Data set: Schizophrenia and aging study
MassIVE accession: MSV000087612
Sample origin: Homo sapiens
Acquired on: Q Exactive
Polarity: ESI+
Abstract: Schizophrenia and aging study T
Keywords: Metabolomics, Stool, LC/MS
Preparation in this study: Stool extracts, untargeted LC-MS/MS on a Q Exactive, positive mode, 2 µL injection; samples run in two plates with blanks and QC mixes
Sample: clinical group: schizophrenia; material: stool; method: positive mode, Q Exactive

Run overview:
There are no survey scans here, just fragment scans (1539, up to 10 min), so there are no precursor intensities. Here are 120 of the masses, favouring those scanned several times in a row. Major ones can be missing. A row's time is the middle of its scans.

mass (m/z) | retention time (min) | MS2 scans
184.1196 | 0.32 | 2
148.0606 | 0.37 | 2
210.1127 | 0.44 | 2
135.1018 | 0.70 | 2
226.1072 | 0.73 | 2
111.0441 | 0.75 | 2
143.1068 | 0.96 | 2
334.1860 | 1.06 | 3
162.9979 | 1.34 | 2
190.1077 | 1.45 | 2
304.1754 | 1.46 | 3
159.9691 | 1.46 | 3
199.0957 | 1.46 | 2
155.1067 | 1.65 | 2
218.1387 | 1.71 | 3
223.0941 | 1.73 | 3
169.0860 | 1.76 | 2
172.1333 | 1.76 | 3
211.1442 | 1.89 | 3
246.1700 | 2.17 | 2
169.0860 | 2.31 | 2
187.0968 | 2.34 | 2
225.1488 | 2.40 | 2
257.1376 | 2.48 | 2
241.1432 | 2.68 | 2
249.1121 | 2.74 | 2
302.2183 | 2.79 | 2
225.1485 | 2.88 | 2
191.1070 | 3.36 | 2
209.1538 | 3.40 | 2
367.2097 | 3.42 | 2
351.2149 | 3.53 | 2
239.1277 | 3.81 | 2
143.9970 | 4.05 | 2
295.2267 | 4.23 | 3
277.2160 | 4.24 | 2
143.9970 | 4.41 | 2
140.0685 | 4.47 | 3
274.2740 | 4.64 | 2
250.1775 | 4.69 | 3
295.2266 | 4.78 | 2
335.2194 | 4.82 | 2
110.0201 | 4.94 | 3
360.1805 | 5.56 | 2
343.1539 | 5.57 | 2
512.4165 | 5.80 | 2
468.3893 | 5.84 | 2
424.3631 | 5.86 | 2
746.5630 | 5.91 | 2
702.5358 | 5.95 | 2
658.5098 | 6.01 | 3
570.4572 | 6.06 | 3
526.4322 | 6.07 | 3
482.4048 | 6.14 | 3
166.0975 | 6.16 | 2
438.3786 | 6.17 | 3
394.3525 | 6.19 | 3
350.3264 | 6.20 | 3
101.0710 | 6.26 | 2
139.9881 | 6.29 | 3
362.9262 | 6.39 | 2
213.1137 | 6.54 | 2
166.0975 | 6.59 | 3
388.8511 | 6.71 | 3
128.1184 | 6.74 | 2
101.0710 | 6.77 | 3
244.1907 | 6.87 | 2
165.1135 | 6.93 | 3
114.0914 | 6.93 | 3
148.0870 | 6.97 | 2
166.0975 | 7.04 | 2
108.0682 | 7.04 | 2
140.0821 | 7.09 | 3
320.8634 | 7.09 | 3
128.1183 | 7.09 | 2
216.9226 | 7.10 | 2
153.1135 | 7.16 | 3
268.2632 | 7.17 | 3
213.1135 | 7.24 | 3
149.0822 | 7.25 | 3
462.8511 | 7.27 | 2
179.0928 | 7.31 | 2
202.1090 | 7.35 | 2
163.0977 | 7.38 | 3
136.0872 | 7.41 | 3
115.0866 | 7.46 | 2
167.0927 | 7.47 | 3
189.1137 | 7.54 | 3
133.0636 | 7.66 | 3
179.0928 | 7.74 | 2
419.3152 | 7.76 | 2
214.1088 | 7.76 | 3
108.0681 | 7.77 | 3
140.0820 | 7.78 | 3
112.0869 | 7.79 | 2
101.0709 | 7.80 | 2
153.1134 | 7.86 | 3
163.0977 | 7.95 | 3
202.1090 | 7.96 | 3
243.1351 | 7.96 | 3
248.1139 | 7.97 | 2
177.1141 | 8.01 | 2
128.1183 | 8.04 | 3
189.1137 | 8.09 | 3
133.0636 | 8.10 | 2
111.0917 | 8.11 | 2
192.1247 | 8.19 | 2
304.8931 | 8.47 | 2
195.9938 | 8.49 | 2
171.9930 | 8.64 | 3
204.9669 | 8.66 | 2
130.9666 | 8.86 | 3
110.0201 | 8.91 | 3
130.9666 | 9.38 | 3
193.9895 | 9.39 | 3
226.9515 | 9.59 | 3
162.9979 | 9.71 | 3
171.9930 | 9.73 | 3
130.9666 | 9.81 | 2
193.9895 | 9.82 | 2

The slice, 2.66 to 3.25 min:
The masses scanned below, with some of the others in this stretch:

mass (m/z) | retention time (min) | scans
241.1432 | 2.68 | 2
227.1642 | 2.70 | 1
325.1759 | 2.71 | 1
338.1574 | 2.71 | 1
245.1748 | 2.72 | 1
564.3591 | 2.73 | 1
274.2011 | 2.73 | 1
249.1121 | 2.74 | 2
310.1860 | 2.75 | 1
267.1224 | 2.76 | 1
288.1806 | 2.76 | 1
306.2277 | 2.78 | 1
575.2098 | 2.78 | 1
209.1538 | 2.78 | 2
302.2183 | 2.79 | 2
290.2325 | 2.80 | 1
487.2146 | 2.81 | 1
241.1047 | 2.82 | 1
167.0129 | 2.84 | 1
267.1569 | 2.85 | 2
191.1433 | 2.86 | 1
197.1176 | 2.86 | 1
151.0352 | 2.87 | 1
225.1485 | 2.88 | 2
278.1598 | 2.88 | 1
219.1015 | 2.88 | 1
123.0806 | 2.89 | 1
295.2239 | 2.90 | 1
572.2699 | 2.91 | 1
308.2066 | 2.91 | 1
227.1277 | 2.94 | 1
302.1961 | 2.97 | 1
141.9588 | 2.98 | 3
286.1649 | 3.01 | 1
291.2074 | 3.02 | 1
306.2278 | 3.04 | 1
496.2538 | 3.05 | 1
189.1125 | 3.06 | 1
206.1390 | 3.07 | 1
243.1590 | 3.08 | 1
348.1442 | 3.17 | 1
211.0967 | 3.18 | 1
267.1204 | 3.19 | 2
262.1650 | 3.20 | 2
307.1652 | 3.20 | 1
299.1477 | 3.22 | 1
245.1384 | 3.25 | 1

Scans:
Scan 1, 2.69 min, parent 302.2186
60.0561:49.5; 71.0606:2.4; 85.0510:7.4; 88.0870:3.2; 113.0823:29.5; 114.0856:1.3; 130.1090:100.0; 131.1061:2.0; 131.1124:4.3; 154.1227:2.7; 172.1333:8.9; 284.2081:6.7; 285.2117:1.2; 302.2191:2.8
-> Formula candidates: C13H28N5O3+ 0.88. If right, neutral C13H27N5O3, [M+H]+. If C13H28N5O3+: fragments: 284.2081 C13H26N5O2+, 172.1333 C9H18NO2+, 113.0823 C4H9N4+.

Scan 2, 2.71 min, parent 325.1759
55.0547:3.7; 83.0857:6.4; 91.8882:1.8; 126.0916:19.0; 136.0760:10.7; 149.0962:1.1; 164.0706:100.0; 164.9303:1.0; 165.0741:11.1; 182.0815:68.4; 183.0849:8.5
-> Ion C16H25N2O5+, likely [M+H]+ of C16H24N2O5; structure open. A better scan would help confirm this.
Fragment ions:
  83.0857 C6H11+
  126.0916 C7H12NO+
  136.0760 C8H10NO+
  164.0706 C9H10NO2+
  182.0815 C9H12NO3+

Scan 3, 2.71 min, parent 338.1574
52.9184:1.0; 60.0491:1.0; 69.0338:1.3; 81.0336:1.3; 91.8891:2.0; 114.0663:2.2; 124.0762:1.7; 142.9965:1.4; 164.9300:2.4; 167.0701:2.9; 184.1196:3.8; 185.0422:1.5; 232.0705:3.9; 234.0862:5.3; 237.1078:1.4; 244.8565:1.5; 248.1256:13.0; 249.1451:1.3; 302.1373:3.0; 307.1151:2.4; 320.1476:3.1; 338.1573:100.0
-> Ion C15H25NNaO6+, likely [M+Na]+ of C15H25NO6; structure open. A better scan would help confirm this.
Fragment ions:
  69.0338 C4H5O+
  81.0336 C5H5O+
  124.0762 C7H10NO+
  167.0701 C9H11O3+
  185.0422 C6H10NaO5+
  234.0862 C11H15NaO4+•
  248.1256 C12H19NNaO3+
  307.1151 C14H20NaO6+
  320.1476 C15H23NNaO5+
  338.1573 C15H25NNaO6+ (precursor)

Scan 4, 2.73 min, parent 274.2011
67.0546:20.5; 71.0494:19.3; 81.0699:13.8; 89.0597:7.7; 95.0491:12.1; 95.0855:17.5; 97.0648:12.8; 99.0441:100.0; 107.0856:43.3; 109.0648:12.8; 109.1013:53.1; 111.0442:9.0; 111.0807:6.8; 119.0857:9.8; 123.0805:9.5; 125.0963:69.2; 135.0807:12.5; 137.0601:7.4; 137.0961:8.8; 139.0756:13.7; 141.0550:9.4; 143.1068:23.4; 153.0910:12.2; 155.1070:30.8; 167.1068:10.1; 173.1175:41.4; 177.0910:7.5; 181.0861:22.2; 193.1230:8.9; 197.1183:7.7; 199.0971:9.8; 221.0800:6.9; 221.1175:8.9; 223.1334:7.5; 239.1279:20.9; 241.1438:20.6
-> Ion C14H28NO4+, likely [M+NH4]+ of C14H24O4; structure open.
Fragment ions:
  67.0546 C5H7+
  71.0494 C4H7O+
  81.0699 C6H9+
  95.0491 C6H7O+
  95.0855 C7H11+
  97.0648 C6H9O+
  99.0441 C5H7O2+
  107.0856 C8H11+
  109.0648 C7H9O+
  109.1013 C8H13+
  111.0442 C6H7O2+
  111.0807 C7H11O+
  119.0857 C9H11+
  123.0805 C8H11O+
  125.0963 C8H13O+
  135.0807 C9H11O+
  137.0601 C8H9O2+
  137.0961 C9H13O+
  139.0756 C8H11O2+
  141.0550 C7H9O3+
  143.1068 C8H15O2+
  155.1070 C9H15O2+
  173.1175 C9H17O3+
  193.1230 C12H17O2+
  197.1183 C11H17O3+

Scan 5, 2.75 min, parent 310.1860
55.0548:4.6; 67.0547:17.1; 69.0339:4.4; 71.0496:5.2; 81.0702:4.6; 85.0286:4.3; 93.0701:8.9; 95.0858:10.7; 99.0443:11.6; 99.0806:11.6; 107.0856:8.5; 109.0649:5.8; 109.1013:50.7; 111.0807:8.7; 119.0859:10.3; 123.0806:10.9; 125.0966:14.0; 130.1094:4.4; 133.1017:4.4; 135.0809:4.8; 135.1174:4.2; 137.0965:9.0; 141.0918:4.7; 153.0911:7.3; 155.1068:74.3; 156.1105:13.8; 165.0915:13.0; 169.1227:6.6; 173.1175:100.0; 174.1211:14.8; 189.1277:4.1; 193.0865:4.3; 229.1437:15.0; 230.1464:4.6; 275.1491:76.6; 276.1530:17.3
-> Tentatively the lipid MG 10:1;O3 (C13H24O7, [M+NH4]+).
Fragment ions:
  55.0548 C4H7+
  67.0547 C5H7+
  69.0339 C4H5O+
  71.0496 C4H7O+
  81.0702 C6H9+
  85.0286 C4H5O2+
  93.0701 C7H9+
  95.0858 C7H11+
  99.0443 C5H7O2+
  99.0806 C6H11O+
  107.0856 C8H11+
  109.0649 C7H9O+
  109.1013 C8H13+
  111.0807 C7H11O+
  119.0859 C9H11+
  123.0806 C8H11O+
  125.0966 C8H13O+
  133.1017 C10H13+
  135.0809 C9H11O+
  135.1174 C10H15+
  137.0965 C9H13O+
  141.0918 C8H13O2+
  153.0911 C9H13O2+
  155.1068 C9H15O2+
  165.0915 C10H13O2+
  169.1227 C10H17O2+
  173.1175 C9H17O3+
  193.0865 C11H13O3+
  229.1437 C12H21O4+
  275.1491 C13H23O6+

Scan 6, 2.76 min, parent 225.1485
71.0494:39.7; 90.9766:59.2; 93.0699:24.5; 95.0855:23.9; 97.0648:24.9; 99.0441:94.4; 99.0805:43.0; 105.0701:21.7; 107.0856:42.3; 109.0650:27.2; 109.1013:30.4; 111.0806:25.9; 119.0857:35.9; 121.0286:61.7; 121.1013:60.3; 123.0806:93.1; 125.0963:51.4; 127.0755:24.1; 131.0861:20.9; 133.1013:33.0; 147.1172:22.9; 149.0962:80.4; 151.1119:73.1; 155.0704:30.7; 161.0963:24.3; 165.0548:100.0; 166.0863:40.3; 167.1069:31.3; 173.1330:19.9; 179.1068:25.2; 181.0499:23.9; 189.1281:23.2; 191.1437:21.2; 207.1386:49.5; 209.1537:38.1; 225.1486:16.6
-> Ion C13H21O3+, likely [M+H]+ of C13H20O3; structure open.
Fragment ions:
  71.0494 C4H7O+
  93.0699 C7H9+
  95.0855 C7H11+
  97.0648 C6H9O+
  99.0441 C5H7O2+
  99.0805 C6H11O+
  105.0701 C8H9+
  107.0856 C8H11+
  109.0650 C7H9O+
  109.1013 C8H13+
  111.0806 C7H11O+
  119.0857 C9H11+
  121.0286 C7H5O2+
  121.1013 C9H13+
  123.0806 C8H11O+
  125.0963 C8H13O+
  127.0755 C7H11O2+
  131.0861 C10H11+
  133.1013 C10H13+
  147.1172 C11H15+
  149.0962 C10H13O+
  151.1119 C10H15O+
  155.0704 C8H11O3+
  161.0963 C11H13O+
  167.1069 C10H15O2+
  179.1068 C11H15O2+
  189.1281 C13H17O+
  207.1386 C13H19O2+
  225.1486 C13H21O3+ (precursor)

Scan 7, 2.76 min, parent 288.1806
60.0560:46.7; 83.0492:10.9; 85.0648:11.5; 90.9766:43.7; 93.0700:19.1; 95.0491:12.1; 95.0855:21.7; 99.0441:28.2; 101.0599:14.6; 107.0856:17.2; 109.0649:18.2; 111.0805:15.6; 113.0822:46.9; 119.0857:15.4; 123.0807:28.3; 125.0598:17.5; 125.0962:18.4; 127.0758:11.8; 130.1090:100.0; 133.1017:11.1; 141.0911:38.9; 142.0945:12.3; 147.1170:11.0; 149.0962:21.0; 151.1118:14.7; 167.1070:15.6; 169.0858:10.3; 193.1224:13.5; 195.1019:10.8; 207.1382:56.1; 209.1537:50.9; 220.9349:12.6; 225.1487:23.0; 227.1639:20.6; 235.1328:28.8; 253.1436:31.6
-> Tentative composition C14H26NO5+. A better scan would help confirm this.
Fragment ions:
  83.0492 C5H7O+
  85.0648 C5H9O+
  93.0700 C7H9+
  95.0491 C6H7O+
  95.0855 C7H11+
  99.0441 C5H7O2+
  101.0599 C5H9O2+
  107.0856 C8H11+
  109.0649 C7H9O+
  111.0805 C7H11O+
  119.0857 C9H11+
  123.0807 C8H11O+
  125.0598 C7H9O2+
  125.0962 C8H13O+
  127.0758 C7H11O2+
  133.1017 C10H13+
  141.0911 C8H13O2+
  147.1170 C11H15+
  149.0962 C10H13O+
  151.1118 C10H15O+
  167.1070 C10H15O2+
  169.0858 C9H13O3+
  193.1224 C12H17O2+
  195.1019 C11H15O3+
  207.1382 C13H19O2+
  209.1537 C13H21O2+
  225.1487 C13H21O3+
  227.1639 C13H23O3+
  235.1328 C14H19O3+
  253.1436 C14H21O4+

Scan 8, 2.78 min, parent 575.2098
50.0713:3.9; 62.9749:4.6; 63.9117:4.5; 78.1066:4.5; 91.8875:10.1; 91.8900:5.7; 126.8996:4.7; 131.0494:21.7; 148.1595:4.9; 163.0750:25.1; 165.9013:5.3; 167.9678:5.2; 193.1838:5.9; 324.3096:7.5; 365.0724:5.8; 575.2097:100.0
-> Tentative composition C27H36NaO12+.

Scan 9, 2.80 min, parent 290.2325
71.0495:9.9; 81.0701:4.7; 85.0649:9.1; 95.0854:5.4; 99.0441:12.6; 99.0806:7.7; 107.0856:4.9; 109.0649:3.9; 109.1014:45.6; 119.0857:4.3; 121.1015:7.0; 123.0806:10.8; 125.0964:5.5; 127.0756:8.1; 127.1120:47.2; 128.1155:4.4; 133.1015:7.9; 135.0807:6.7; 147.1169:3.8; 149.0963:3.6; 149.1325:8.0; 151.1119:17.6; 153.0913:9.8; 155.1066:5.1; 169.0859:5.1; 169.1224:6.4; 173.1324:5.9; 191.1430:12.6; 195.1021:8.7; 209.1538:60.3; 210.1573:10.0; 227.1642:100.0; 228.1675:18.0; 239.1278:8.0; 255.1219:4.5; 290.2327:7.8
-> Ion C15H32NO4+, likely [M+NH4]+ of C15H28O4; structure open.
Fragment ions:
  71.0495 C4H7O+
  81.0701 C6H9+
  85.0649 C5H9O+
  95.0854 C7H11+
  99.0441 C5H7O2+
  99.0806 C6H11O+
  107.0856 C8H11+
  109.1014 C8H13+
  119.0857 C9H11+
  121.1015 C9H13+
  123.0806 C8H11O+
  125.0964 C8H13O+
  127.0756 C7H11O2+
  127.1120 C8H15O+
  133.1015 C10H13+
  135.0807 C9H11O+
  149.1325 C11H17+
  151.1119 C10H15O+
  153.0913 C9H13O2+
  155.1066 C9H15O2+
  173.1324 C13H17+
  191.1430 C13H19O+
  209.1538 C13H21O2+
  227.1642 C13H23O3+
  290.2327 C15H32NO4+ (precursor)

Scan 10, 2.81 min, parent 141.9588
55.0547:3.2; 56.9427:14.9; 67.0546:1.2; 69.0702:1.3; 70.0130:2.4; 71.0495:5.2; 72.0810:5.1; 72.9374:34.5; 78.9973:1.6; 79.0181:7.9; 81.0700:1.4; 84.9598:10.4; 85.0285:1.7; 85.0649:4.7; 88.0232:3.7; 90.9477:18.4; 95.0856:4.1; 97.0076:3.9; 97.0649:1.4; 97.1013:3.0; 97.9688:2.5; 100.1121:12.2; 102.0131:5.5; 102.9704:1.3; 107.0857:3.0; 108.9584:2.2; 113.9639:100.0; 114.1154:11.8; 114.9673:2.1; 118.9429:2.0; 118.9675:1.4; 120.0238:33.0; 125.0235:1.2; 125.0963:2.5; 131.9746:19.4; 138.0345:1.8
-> Reads as inorganic or metal-containing ion.

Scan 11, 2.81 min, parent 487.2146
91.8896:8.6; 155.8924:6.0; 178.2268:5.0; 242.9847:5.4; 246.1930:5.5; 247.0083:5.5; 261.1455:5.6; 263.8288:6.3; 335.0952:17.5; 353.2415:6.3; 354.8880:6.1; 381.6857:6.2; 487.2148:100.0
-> Tentative composition C21H36NaO11+.

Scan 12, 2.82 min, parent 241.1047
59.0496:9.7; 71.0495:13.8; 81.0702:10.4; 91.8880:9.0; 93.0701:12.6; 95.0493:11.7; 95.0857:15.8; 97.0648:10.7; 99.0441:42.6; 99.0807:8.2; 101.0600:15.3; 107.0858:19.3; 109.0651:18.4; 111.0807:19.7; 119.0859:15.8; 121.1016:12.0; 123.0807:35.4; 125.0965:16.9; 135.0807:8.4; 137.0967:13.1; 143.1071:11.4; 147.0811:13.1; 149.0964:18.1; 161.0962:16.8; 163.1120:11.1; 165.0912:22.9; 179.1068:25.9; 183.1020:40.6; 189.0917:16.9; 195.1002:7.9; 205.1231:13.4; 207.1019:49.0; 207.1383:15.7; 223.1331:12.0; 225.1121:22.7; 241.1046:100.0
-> Ion C10H18NaO5+, likely [M+Na]+ of C10H18O5; structure open. Another ion of the same compound would help confirm this.
Fragment ions:
  59.0496 C3H7O+
  71.0495 C4H7O+
  81.0702 C6H9+
  93.0701 C7H9+
  95.0493 C6H7O+
  95.0857 C7H11+
  97.0648 C6H9O+
  99.0441 C5H7O2+
  99.0807 C6H11O+
  101.0600 C5H9O2+
  107.0858 C8H11+
  109.0651 C7H9O+
  111.0807 C7H11O+
  119.0859 C9H11+
  121.1016 C9H13+
  123.0807 C8H11O+
  125.0965 C8H13O+
  135.0807 C9H11O+
  137.0967 C9H13O+
  143.1071 C8H15O2+
  147.0811 C10H11O+
  149.0964 C10H13O+
  165.0912 C10H13O2+
  183.1020 C10H15O3+
  195.1002 C9H16NaO3+
  241.1046 C10H18NaO5+ (precursor)

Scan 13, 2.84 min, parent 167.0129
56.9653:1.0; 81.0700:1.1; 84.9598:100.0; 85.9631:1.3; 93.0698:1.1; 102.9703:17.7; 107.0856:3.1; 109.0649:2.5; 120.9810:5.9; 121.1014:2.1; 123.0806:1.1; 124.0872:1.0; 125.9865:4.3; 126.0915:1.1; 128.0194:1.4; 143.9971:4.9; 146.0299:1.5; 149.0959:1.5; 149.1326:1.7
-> Reads as inorganic or metal-containing ion.

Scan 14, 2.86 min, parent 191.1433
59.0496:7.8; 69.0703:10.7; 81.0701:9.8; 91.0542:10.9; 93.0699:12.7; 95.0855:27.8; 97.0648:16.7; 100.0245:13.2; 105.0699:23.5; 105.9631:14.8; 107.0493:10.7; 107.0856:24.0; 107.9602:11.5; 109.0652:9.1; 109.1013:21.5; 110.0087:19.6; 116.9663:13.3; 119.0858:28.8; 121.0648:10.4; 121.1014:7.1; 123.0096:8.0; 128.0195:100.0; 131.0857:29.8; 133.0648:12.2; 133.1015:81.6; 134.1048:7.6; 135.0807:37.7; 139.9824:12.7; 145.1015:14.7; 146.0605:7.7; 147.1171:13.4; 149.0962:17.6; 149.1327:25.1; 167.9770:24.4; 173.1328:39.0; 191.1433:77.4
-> Ion formula C13H19O+; adduct and structure open.
Fragment ions:
  59.0496 C3H7O+
  69.0703 C5H9+
  81.0701 C6H9+
  91.0542 C7H7+
  93.0699 C7H9+
  95.0855 C7H11+
  97.0648 C6H9O+
  105.0699 C8H9+
  107.0493 C7H7O+
  107.0856 C8H11+
  109.0652 C7H9O+
  109.1013 C8H13+
  119.0858 C9H11+
  121.0648 C8H9O+
  121.1014 C9H13+
  131.0857 C10H11+
  133.0648 C9H9O+
  133.1015 C10H13+
  135.0807 C9H11O+
  145.1015 C11H13+
  147.1171 C11H15+
  149.0962 C10H13O+
  149.1327 C11H17+
  173.1328 C13H17+
  191.1433 C13H19O+ (precursor)

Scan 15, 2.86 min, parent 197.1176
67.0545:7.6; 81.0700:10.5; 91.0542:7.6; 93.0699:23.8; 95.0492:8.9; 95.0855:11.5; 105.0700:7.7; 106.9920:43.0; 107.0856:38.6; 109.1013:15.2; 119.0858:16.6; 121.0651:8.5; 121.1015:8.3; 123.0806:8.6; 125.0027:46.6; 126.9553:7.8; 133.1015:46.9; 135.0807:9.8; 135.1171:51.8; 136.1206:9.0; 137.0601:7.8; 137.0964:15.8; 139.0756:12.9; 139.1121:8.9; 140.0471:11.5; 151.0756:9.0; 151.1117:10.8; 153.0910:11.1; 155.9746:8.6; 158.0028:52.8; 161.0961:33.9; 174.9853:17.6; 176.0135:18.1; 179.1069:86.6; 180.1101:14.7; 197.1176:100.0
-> Likely Loliolide, CC1(C)CC(O)CC2(C)OC(=O)C=C12 (C11H16O3, [M+H]+).
Ranked candidates for C11H16O3 [M+H]+:
  Loliolide, CC1(C)CC(O)CC2(C)OC(=O)C=C12: 0.71
  8-hydroxy-5,5-dimethyl-4-oxatricyclo[5.2.1.02,6]decan-3-one, CC1(C)OC(=O)C2C3CC(O)C(C3)C21: 0.04
  something else: 0.25
Fragment ions:
  67.0545 C5H7+
  81.0700 C6H9+
  91.0542 C7H7+
  93.0699 C7H9+
  95.0492 C6H7O+
  95.0855 C7H11+
  105.0700 C8H9+
  107.0856 C8H11+
  109.1013 C8H13+
  119.0858 C9H11+
  121.0651 C8H9O+
  121.1015 C9H13+
  123.0806 C8H11O+
  133.1015 C10H13+
  135.0807 C9H11O+
  135.1171 C10H15+
  137.0601 C8H9O2+
  137.0964 C9H13O+
  139.0756 C8H11O2+
  139.1121 C9H15O+
  140.0471 C7H8O3+•
  151.0756 C9H11O2+
  151.1117 C10H15O+
  153.0910 C9H13O2+
  161.0961 C11H13O+
  179.1069 C11H15O2+
  197.1176 C11H17O3+ (precursor)

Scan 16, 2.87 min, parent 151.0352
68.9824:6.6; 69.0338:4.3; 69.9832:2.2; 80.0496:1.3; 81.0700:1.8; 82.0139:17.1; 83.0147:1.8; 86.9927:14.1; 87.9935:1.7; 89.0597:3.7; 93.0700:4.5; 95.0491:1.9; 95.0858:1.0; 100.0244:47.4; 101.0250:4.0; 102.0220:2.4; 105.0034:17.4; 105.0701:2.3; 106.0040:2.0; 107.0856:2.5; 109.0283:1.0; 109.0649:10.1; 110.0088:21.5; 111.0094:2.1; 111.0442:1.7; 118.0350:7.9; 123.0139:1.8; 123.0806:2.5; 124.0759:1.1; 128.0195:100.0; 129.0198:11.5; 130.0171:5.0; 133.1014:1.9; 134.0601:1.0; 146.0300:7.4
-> Likely magnesium adduct ion: MgC5H7N2O2+.

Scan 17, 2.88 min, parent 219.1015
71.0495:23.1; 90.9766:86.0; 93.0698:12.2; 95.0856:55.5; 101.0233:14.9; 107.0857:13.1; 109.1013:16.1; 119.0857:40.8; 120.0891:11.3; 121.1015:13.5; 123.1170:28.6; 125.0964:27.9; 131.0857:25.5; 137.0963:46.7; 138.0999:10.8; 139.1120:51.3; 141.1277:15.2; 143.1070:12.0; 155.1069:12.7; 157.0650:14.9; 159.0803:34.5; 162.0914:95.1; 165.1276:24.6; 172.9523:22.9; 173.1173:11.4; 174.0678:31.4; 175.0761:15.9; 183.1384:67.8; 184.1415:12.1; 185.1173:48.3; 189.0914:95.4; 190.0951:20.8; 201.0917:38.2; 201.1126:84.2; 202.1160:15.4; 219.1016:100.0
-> Ion formula C13H15O3+; adduct and structure open.

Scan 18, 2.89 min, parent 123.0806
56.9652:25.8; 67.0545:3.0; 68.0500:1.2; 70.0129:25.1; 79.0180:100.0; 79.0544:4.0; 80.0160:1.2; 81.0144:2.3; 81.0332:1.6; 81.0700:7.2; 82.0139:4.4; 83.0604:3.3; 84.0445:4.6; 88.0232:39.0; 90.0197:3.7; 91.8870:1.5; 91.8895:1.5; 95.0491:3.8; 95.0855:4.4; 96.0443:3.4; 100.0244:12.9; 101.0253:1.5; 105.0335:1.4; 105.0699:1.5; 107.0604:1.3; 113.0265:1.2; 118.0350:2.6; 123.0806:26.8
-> Ion C8H11O+, likely [M+H]+ of C8H10O; structure open.

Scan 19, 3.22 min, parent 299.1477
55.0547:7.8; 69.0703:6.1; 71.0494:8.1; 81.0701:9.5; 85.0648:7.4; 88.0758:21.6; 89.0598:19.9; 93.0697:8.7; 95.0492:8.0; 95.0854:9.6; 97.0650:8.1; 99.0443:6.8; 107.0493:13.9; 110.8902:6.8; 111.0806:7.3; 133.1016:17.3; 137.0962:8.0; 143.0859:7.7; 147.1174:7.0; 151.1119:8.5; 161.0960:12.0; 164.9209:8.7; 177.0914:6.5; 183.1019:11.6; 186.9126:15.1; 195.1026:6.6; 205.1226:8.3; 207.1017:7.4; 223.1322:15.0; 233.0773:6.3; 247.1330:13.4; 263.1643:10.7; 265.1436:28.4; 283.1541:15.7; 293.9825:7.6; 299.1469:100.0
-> Small ions: 151.1119 C10H15O+, 147.1174 C11H15+, 143.0859 C11H11+, 137.0962 C9H13O+, 133.1016 C10H13+, 111.0806 C7H11O+, 107.0493 C7H7O+, 99.0443 C5H7O2+, 97.0650 C6H9O+, 95.0854 C7H11+, 95.0492 C6H7O+, 93.0697 C7H9+, 89.0598 C4H9O2+, 88.0758 C4H10NO+, 85.0648 C5H9O+, 81.0701 C6H9+, 71.0494 C4H7O+, 69.0703 C5H9+, 55.0547 C4H7+. Possible markers: 89.0598 (polyethylene glycol unit).

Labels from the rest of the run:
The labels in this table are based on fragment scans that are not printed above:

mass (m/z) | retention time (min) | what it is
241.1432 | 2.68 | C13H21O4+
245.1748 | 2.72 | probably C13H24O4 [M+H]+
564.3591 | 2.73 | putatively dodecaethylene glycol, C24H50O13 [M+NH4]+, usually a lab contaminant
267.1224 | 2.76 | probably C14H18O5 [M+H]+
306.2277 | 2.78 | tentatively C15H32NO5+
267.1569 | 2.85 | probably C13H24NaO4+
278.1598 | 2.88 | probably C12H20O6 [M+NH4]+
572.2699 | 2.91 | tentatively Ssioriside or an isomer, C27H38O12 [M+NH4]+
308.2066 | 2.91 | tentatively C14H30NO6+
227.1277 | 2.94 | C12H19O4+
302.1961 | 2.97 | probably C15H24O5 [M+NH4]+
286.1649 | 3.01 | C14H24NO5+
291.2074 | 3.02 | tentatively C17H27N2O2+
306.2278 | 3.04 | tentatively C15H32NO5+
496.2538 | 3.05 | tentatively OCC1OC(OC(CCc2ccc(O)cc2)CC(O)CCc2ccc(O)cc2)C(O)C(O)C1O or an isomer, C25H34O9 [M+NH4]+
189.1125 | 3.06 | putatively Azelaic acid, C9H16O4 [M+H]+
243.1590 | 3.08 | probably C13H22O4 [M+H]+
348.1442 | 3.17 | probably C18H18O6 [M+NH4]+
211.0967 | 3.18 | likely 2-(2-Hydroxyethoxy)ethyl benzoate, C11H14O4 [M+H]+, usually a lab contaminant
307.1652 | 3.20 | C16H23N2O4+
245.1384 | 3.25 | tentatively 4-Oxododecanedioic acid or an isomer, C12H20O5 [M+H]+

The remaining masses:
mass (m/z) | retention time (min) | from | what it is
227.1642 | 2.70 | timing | probably [M+H-H2O]+ of the molecule that gives 245.1748 (C13H24O4)
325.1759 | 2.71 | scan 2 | probably C16H24N2O5 [M+H]+
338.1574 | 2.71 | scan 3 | probably C15H25NO6 [M+Na]+
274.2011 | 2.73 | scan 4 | probably C14H24O4 [M+NH4]+
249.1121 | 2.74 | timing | probably [M+H-H2O]+ of the molecule that gives 267.1224 (C14H18O5)
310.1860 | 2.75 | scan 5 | tentatively MG 10:1;O3, C13H24O7 [M+NH4]+
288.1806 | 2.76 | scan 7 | tentatively C14H26NO5+
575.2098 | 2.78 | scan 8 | tentatively C27H36NaO12+
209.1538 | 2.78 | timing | probably [M+H-2H2O]+ of the molecule that gives 245.1748 (C13H24O4)
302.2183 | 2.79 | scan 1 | no label
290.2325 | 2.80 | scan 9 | probably C15H28O4 [M+NH4]+
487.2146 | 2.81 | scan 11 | tentatively C21H36NaO11+
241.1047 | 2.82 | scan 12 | probably C10H18O5 [M+Na]+
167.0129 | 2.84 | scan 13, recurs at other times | probably an inorganic or metal-containing ion (perhaps background, or a peak's tail)
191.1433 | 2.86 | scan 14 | C13H19O+
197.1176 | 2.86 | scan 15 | likely Loliolide, C11H16O3 [M+H]+
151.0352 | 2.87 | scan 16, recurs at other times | probably a magnesium adduct ion (perhaps background, or a peak's tail)
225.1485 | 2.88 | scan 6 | probably C13H20O3 [M+H]+
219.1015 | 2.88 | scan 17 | probably C13H15O3+
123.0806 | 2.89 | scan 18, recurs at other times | probably C8H10O [M+H]+ (perhaps background, or a peak's tail)
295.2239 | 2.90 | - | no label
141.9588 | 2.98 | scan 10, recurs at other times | probably an inorganic or metal-containing ion (perhaps background, or a peak's tail)
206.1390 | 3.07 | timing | probably [M+NH4]+ of the molecule that gives 189.1125 (putatively Azelaic acid)
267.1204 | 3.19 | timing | probably [M+Na]+ of the molecule that gives 245.1384 (tentatively 4-Oxododecanedioic acid or an isomer)
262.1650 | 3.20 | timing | probably [M+NH4]+ of the molecule that gives 245.1384 (tentatively 4-Oxododecanedioic acid or an isomer)
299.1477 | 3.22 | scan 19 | no label

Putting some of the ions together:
- At 2.72 min, 3 masses probably come from one molecule, C13H24O4: 245.1748 [M+H]+, 227.1642 [M+H-H2O]+ and 209.1538 [M+H-2H2O]+.
- At 2.76 min, 2 masses probably come from one molecule, C14H18O5: 267.1224 [M+H]+ and 249.1121 [M+H-H2O]+.
- At 3.06 min, 2 masses probably come from one molecule, putatively Azelaic acid (C9H16O4): 189.1125 [M+H]+ and 206.1390 [M+NH4]+.
- At 3.25 min, 3 masses probably come from one molecule, tentatively 4-Oxododecanedioic acid or an isomer (C12H20O5): 245.1384 [M+H]+, 267.1204 [M+Na]+ and 262.1650 [M+NH4]+.